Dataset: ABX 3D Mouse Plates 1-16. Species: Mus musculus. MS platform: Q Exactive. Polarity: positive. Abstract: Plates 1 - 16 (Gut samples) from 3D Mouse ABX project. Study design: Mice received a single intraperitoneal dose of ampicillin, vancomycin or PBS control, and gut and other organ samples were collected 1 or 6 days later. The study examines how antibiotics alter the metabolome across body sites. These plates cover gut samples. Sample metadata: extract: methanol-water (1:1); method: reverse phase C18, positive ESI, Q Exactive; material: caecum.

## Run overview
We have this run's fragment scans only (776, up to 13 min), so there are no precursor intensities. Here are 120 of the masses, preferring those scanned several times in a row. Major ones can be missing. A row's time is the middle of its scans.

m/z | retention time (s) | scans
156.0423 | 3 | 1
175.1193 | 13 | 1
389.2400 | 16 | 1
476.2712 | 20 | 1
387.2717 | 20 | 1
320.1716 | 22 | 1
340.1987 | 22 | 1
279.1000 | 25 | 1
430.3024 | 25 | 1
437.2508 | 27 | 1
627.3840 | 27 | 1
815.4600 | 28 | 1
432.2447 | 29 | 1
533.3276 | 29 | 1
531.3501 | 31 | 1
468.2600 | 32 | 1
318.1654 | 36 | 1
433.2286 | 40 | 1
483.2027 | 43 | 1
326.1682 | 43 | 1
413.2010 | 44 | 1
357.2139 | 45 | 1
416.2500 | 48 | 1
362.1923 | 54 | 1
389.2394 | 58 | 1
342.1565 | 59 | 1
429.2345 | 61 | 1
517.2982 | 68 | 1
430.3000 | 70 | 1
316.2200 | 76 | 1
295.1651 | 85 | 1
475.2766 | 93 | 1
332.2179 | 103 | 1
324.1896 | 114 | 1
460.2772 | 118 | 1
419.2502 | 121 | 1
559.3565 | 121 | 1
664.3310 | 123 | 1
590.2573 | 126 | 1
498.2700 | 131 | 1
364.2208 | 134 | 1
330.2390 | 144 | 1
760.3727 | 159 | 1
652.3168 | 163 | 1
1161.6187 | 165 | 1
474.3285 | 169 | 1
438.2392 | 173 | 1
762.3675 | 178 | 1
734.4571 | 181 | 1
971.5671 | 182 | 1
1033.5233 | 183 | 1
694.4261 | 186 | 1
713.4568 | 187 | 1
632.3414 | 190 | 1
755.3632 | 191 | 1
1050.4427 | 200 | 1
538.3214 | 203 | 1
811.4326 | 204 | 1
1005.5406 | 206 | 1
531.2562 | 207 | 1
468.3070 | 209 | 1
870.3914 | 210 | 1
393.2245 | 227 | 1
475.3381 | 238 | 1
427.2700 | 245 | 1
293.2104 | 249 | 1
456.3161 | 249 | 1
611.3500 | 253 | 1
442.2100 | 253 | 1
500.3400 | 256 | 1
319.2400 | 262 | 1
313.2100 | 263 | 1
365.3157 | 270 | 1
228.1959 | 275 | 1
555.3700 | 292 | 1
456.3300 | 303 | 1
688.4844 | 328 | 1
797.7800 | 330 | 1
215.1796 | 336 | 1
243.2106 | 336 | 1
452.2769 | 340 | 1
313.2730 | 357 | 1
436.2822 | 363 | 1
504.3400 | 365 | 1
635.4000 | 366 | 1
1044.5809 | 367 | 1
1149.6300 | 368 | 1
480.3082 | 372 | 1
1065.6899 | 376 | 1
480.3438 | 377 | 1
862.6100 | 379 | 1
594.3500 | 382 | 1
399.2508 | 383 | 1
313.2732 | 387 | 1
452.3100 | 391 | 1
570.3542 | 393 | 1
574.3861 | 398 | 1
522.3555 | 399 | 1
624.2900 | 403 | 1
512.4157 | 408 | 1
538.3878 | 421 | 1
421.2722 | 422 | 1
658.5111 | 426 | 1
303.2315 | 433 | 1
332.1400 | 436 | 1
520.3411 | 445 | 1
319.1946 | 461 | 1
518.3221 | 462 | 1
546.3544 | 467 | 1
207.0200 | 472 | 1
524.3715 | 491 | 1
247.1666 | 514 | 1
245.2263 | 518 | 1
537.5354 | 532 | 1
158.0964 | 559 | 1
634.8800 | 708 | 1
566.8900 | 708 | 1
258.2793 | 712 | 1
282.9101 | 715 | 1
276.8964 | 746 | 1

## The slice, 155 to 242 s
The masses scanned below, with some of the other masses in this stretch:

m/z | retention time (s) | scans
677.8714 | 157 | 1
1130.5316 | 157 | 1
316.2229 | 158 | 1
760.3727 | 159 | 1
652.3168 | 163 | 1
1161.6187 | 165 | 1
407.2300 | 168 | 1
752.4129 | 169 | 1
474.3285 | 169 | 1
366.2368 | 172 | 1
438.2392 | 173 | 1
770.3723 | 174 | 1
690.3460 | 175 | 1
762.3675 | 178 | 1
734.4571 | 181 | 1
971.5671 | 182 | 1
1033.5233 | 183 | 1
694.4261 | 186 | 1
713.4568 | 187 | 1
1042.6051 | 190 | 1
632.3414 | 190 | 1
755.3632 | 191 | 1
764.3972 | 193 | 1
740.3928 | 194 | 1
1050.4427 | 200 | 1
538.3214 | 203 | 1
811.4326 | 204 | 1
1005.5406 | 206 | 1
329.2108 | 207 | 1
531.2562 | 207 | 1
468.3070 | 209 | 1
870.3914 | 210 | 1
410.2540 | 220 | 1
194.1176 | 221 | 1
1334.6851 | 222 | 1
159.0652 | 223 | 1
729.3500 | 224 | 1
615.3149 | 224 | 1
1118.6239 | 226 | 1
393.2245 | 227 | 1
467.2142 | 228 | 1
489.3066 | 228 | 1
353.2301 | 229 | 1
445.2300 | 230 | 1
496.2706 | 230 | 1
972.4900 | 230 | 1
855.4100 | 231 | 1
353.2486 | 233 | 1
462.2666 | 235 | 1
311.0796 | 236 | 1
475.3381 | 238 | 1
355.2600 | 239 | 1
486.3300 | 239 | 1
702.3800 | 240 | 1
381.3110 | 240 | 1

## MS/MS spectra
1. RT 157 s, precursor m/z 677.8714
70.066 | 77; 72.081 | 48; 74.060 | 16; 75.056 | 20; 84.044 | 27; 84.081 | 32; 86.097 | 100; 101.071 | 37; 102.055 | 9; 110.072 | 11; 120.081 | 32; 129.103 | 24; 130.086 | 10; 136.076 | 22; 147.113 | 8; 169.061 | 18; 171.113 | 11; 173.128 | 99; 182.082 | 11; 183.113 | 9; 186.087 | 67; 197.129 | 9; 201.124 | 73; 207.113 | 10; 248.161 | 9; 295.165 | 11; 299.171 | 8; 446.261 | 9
Fragments with one fitting formula: 171.113 C8H15N2O2+, 169.061 C7H9N2O3+, 147.113 C6H15N2O2+, 129.103 C6H13N2O+, 120.081 C8H10N+, 102.055 C4H8NO2+, 101.071 C4H9N2O+, 86.097 C5H12N+, 84.081 C5H10N+, 84.044 C4H6NO+, 75.056 C2H7N2O+, 74.060 C3H8NO+, 72.081 C4H10N+, 70.066 C4H8N+.

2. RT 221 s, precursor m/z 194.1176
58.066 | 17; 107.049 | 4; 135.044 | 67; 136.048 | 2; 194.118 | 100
[M]+ of C11H16NO2; best candidate, uncertain: (4-carboxyphenyl)methyl-trimethylazanium, C[N+](C)(C)Cc1ccc(C(=O)O)cc1. Estimated probability 0.58.
Candidates for C11H16NO2 [M]+, with the chance of each:
(4-carboxyphenyl)methyl-trimethylazanium, C[N+](C)(C)Cc1ccc(C(=O)O)cc1, p=0.58
(3-carboxyphenyl)methyl-trimethylazanium, C[N+](C)(C)Cc1cccc(C(=O)O)c1, p=0.06
not listed, p=0.36
Peak formulas, by exact mass:
m/z 194.118 C11H16NO2+ precursor
m/z 135.044 C8H7O2+
m/z 107.049 C7H7O+
m/z 58.066 C3H8N+

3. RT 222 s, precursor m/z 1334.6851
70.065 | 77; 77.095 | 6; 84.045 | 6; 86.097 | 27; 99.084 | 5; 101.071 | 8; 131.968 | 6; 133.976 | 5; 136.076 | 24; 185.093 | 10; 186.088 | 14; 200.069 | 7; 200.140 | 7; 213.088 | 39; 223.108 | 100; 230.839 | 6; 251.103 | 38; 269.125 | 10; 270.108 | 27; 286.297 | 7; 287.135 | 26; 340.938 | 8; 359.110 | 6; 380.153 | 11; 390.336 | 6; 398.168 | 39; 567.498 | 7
Fragments with one fitting formula: 136.076 C8H10NO+, 101.071 C4H9N2O+, 86.097 C5H12N+, 84.045 C4H6NO+, 70.065 C4H8N+.

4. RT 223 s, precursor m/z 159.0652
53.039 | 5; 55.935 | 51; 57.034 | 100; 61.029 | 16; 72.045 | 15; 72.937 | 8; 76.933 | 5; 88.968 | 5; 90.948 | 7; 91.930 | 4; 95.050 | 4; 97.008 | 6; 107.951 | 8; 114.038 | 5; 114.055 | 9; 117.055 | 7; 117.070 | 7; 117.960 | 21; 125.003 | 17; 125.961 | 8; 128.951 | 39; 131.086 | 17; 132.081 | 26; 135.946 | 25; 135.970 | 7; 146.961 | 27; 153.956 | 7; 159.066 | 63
Ion formula probably C7H11O4+.

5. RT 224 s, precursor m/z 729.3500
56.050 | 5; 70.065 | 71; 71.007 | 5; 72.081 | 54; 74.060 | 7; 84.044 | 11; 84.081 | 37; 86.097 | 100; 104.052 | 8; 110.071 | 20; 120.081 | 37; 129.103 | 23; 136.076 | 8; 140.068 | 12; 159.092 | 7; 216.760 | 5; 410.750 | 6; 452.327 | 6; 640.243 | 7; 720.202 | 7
Fragments with one fitting formula: 159.092 C10H11N2+, 129.103 C6H13N2O+, 120.081 C8H10N+, 110.071 C5H8N3+, 86.097 C5H12N+, 84.081 C5H10N+, 84.044 C4H6NO+, 74.060 C3H8NO+, 72.081 C4H10N+, 70.065 C4H8N+.

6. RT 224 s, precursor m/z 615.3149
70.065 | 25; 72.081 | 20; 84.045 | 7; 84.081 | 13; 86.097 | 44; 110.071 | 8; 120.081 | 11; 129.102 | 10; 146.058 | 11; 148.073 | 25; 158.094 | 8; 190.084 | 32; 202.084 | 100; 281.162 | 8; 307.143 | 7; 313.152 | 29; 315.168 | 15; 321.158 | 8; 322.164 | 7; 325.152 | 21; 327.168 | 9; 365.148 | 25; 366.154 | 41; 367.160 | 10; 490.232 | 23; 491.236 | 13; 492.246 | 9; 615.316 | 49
[M+Na]+ of C33H44N4O6; best candidate, uncertain: Urobilinogen, CCC1=C(C)C(Cc2[nH]c(Cc3[nH]c(CC4NC(=O)C(C)=C4CC)c(C)c3CCC(=O)O)c(CCC(=O)O)c2C)NC1=O. Estimated probability 0.62. Class: Tetrapyrroles and derivatives.
Candidates for C33H44N4O6 [M+Na]+, with the chance of each:
Urobilinogen, CCC1=C(C)C(Cc2[nH]c(Cc3[nH]c(CC4NC(=O)C(C)=C4CC)c(C)c3CCC(=O)O)c(CCC(=O)O)c2C)NC1=O, p=0.62
CCC1=C(C)C(Cc2[nH]c(Cc3[nH]c(CC4NC(=O)C(CC)=C4C)c(C)c3CCC(=O)O)c(CCC(=O)O)c2C)NC1=O, p=0.04
not listed, p=0.34
Peak formulas, by exact mass:
m/z 615.316 C33H44N4NaO6+ precursor
m/z 492.246 C26H35N3NaO5+
m/z 365.148 C19H22N2NaO4+
m/z 322.164 C17H24NO5+
m/z 321.158 C18H22N2NaO2+
m/z 202.084 C10H13NNaO2+
m/z 190.084 C9H13NNaO2+
m/z 158.094 C9H13NNa+
m/z 148.073 C7H11NNaO+
m/z 146.058 C7H9NNaO+
m/z 129.102 C6H13N2O+
m/z 120.081 C8H10N+
m/z 110.071 C5H8N3+
m/z 86.097 C5H12N+
m/z 84.081 C5H10N+
m/z 84.045 C4H6NO+
m/z 72.081 C4H10N+
m/z 70.065 C4H8N+

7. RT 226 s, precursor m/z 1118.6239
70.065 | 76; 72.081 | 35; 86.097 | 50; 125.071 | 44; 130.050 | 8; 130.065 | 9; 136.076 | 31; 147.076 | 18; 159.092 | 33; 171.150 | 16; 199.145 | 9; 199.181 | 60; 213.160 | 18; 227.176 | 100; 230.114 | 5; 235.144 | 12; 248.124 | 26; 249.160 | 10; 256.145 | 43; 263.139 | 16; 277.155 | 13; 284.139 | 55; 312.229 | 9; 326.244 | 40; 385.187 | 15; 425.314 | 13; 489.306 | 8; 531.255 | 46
Ion formula probably C56H84N11O13+. Estimated probability 0.77. Class: Polypeptides.
Peak formulas, by exact mass:
m/z 326.244 C17H32N3O3+
m/z 312.229 C16H30N3O3+
m/z 284.139 C16H18N3O2+
m/z 277.155 C15H21N2O3+
m/z 263.139 C14H19N2O3+
m/z 256.145 C15H18N3O+
m/z 249.160 C14H21N2O2+
m/z 248.124 C9H18N3O5+
m/z 235.144 C13H19N2O2+
m/z 227.176 C12H23N2O2+
m/z 213.160 C11H21N2O2+
m/z 199.181 C11H23N2O+
m/z 199.145 C10H19N2O2+
m/z 171.150 C9H19N2O+
m/z 159.092 C10H11N2+
m/z 147.076 C5H11N2O3+
m/z 136.076 C8H10NO+
m/z 130.065 C9H8N+
m/z 130.050 C5H8NO3+
m/z 125.071 C6H9N2O+
m/z 86.097 C5H12N+
m/z 72.081 C4H10N+
m/z 70.065 C4H8N+

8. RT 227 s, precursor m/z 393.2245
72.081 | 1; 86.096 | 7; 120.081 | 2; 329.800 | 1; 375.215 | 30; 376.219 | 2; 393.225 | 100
Precursor loses H2O to 375.215. Fragments with one fitting formula: 120.081 C8H10N+, 86.096 C5H12N+.

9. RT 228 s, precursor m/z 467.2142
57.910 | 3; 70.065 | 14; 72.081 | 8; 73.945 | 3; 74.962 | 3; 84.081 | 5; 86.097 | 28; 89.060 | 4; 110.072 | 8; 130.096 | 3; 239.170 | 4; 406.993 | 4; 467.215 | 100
[M+Na]+ of C24H32N2O6; best candidate, uncertain: JBIR-94, COc1cc(CCC(=O)NCCCCNC(=O)CCc2ccc(O)c(OC)c2)ccc1O. Another ion of the same compound would help confirm this. Estimated probability 0.53.
Peak formulas, by exact mass:
m/z 467.215 C24H32N2NaO6+ precursor
m/z 86.097 C5H12N+
m/z 84.081 C5H10N+
m/z 72.081 C4H10N+
m/z 70.065 C4H8N+

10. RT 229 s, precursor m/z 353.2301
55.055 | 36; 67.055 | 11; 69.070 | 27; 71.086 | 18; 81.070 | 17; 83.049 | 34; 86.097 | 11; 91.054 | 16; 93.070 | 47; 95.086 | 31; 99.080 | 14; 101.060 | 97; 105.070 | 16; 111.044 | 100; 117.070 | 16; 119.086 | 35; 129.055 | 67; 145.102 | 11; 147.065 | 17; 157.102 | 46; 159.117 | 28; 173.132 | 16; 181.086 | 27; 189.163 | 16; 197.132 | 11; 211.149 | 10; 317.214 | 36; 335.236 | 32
Fragments with one fitting formula: 173.132 C13H17+, 159.117 C12H15+, 157.102 C12H13+, 145.102 C11H13+, 129.055 C6H9O3+, 119.086 C9H11+, 117.070 C9H9+, 111.044 C6H7O2+, 105.070 C8H9+, 101.060 C5H9O2+, 99.080 C6H11O+, 95.086 C7H11+, 93.070 C7H9+, 91.054 C7H7+, 86.097 C5H12N+, 83.049 C5H7O+, 81.070 C6H9+, 71.086 C5H11+, 69.070 C5H9+, 67.055 C5H7+, 55.055 C4H7+.

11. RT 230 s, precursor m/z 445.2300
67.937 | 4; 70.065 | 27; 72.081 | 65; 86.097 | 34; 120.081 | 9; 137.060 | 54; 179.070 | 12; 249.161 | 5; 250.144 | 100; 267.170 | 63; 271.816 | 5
Fragments with one fitting formula: 120.081 C8H10N+, 86.097 C5H12N+, 72.081 C4H10N+, 70.065 C4H8N+. Candidate ion formulas, none certain: C19H33N4O8+ 0.17.

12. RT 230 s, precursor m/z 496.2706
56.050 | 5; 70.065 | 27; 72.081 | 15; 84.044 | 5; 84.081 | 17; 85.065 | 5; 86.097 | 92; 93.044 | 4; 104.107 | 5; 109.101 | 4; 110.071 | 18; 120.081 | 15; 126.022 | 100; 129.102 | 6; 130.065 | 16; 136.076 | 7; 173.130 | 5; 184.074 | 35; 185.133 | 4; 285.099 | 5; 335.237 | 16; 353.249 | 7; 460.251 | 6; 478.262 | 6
Fragments with one fitting formula: 136.076 C8H10NO+, 130.065 C9H8N+, 120.081 C8H10N+, 110.071 C5H8N3+, 86.097 C5H12N+, 85.065 C5H9O+, 84.081 C5H10N+, 84.044 C4H6NO+, 72.081 C4H10N+, 70.065 C4H8N+. Candidate ion formulas, none certain: C27H40ClN3NaO2+ 0.08.

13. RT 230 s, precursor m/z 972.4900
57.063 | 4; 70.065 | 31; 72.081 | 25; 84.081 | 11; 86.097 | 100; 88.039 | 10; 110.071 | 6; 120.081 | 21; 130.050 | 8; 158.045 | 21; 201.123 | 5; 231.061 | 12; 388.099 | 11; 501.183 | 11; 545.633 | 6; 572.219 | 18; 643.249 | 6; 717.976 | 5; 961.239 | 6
Ion formula probably C50H67N8O12+. What was isolated is the M+1 isotope of that ion. Estimated probability 0.70.

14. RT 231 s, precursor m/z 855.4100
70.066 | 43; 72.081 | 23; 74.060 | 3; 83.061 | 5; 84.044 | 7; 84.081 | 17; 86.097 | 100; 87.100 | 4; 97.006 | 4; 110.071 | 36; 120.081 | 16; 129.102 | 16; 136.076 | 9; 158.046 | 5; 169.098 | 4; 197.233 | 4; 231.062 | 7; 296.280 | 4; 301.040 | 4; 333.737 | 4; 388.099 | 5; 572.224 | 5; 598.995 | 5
Fragments with one fitting formula: 136.076 C8H10NO+, 120.081 C8H10N+, 110.071 C5H8N3+, 86.097 C5H12N+, 84.081 C5H10N+, 84.044 C4H6NO+, 72.081 C4H10N+, 70.066 C4H8N+.

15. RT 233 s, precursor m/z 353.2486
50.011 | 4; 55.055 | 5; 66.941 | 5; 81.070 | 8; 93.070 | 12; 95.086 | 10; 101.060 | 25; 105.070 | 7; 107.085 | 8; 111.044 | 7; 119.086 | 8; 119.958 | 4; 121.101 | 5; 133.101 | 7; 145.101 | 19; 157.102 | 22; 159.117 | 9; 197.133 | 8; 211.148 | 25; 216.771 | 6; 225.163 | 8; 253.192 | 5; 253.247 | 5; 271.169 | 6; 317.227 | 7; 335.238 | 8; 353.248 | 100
Ion formula probably C24H33O2+. Estimated probability 0.77. Class: Steroids and steroid derivatives.
Peak formulas, by exact mass:
m/z 353.248 C24H33O2+ precursor
m/z 335.238 C24H31O+
m/z 317.227 C24H29+
m/z 271.169 C18H23O2+
m/z 225.163 C17H21+
m/z 211.148 C16H19+
m/z 197.133 C15H17+
m/z 159.117 C12H15+
m/z 157.102 C12H13+
m/z 145.101 C11H13+
m/z 133.101 C10H13+
m/z 121.101 C9H13+
m/z 119.086 C9H11+
m/z 111.044 C6H7O2+
m/z 107.085 C8H11+
m/z 105.070 C8H9+
m/z 101.060 C5H9O2+
m/z 95.086 C7H11+
m/z 93.070 C7H9+
m/z 81.070 C6H9+
m/z 55.055 C4H7+

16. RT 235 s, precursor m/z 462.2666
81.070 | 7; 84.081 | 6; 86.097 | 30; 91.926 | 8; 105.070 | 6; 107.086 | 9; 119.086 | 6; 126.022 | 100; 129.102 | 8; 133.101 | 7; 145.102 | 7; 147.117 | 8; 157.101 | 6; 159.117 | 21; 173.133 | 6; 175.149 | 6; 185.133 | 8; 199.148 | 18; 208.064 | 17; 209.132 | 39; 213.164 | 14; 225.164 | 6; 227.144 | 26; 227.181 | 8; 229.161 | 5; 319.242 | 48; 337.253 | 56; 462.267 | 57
Ion formula probably C26H40NO4S+. Estimated probability 0.64.
Peak formulas, by exact mass:
m/z 462.267 C26H40NO4S+ precursor
m/z 337.253 C24H33O+
m/z 319.242 C24H31+
m/z 227.181 C17H23+
m/z 227.144 C16H19O+
m/z 225.164 C17H21+
m/z 213.164 C16H21+
m/z 209.132 C16H17+
m/z 208.064 C7H14NO4S+
m/z 199.148 C15H19+
m/z 185.133 C14H17+
m/z 175.149 C13H19+
m/z 173.133 C13H17+
m/z 159.117 C12H15+
m/z 157.101 C12H13+
m/z 147.117 C11H15+
m/z 145.102 C11H13+
m/z 133.101 C10H13+
m/z 126.022 C2H8NO3S+
m/z 119.086 C9H11+
m/z 107.086 C8H11+
m/z 105.070 C8H9+
m/z 86.097 C5H12N+
m/z 84.081 C5H10N+
m/z 81.070 C6H9+

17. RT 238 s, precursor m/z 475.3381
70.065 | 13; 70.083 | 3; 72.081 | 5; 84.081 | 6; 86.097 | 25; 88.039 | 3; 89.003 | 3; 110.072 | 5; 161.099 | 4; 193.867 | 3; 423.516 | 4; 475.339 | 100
Fragments with one fitting formula: 88.039 C3H6NO2+, 86.097 C5H12N+, 84.081 C5H10N+, 72.081 C4H10N+, 70.065 C4H8N+. Candidate ion formulas, none certain: C24H47N2O7+ 0.36.

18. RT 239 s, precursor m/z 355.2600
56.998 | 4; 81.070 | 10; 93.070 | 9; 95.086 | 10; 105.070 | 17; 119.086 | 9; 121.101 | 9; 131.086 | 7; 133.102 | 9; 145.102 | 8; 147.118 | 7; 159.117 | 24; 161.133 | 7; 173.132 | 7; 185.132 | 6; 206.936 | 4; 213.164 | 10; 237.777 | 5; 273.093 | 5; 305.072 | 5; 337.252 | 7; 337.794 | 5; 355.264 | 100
Fragments with one fitting formula: 173.132 C13H17+, 161.133 C12H17+, 159.117 C12H15+, 147.118 C11H15+, 145.102 C11H13+, 133.102 C10H13+, 131.086 C10H11+, 121.101 C9H13+, 119.086 C9H11+, 105.070 C8H9+, 95.086 C7H11+, 93.070 C7H9+, 81.070 C6H9+. Candidate ion formulas, none certain: C19H35N2O4+ 0.32. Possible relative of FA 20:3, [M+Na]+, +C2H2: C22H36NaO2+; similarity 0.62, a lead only.

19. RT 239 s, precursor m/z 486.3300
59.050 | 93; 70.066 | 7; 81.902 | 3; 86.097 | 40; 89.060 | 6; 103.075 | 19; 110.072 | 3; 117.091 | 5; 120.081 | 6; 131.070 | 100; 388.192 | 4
Fragments with one fitting formula: 131.070 C6H11O3+, 120.081 C8H10N+, 103.075 C5H11O2+, 89.060 C4H9O2+, 86.097 C5H12N+, 70.066 C4H8N+, 59.050 C3H7O+. Candidate ion formulas, none certain: C26H45N3NaO4+ 0.11.

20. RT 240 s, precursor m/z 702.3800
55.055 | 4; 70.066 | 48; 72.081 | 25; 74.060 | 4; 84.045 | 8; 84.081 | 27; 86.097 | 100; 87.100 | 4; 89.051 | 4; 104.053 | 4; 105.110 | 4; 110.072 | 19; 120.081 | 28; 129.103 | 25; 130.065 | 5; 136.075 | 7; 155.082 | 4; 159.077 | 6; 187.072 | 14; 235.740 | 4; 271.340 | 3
Fragments with one fitting formula: 129.103 C6H13N2O+, 120.081 C8H10N+, 110.072 C5H8N3+, 86.097 C5H12N+, 84.081 C5H10N+, 84.045 C4H6NO+, 72.081 C4H10N+, 70.066 C4H8N+.

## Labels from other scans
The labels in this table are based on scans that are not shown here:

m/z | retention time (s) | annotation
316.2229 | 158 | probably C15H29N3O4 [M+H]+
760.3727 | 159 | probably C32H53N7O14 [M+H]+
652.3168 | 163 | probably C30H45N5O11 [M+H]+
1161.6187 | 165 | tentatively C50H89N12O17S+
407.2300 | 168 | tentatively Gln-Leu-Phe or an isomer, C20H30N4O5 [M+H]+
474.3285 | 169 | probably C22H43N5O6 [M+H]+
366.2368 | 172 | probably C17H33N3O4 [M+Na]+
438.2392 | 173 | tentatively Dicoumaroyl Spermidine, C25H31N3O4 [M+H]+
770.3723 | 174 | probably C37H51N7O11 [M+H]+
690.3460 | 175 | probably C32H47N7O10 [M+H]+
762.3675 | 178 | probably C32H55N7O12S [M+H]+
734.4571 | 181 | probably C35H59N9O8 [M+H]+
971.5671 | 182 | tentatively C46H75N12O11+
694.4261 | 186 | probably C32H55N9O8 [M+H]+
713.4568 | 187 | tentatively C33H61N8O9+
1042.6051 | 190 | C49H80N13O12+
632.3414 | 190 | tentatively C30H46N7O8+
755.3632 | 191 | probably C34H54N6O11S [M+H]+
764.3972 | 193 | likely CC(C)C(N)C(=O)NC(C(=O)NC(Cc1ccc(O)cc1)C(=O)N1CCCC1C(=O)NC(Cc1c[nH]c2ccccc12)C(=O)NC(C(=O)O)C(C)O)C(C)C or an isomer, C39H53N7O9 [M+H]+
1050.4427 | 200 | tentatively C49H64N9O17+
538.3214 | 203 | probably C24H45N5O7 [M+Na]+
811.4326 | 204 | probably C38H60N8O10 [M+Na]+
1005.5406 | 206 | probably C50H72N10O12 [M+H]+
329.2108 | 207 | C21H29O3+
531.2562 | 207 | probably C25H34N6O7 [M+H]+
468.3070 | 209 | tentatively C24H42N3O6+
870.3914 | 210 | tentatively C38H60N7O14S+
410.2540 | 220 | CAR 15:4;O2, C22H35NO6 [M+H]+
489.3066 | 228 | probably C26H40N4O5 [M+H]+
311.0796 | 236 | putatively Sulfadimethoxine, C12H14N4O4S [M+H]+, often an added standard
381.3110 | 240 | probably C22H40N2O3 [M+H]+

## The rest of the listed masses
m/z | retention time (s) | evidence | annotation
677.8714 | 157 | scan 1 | unknown
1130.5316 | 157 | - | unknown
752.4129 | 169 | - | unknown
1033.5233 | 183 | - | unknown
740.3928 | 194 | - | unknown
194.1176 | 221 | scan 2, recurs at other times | tentatively (4-carboxyphenyl)methyl-trimethylazanium, C11H16NO2 [M]+, usually a lab contaminant (perhaps background, or a peak's tail)
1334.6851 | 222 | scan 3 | unknown
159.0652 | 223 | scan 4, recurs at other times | tentatively C7H11O4+ (perhaps background, or a peak's tail)
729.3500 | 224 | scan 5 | unknown
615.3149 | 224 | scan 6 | tentatively Urobilinogen, C33H44N4O6 [M+Na]+
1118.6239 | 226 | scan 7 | tentatively C56H84N11O13+
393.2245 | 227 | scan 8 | unknown
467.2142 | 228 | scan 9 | tentatively JBIR-94, C24H32N2O6 [M+Na]+
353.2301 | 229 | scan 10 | unknown
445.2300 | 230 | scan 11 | unknown
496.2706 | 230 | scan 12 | unknown
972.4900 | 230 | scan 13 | perhaps an isotope peak of C50H67N8O12+
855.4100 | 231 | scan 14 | unknown
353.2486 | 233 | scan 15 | tentatively C24H33O2+
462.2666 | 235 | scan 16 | tentatively C26H40NO4S+
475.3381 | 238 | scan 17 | unknown
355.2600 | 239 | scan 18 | unknown
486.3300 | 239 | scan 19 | unknown
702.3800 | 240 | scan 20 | unknown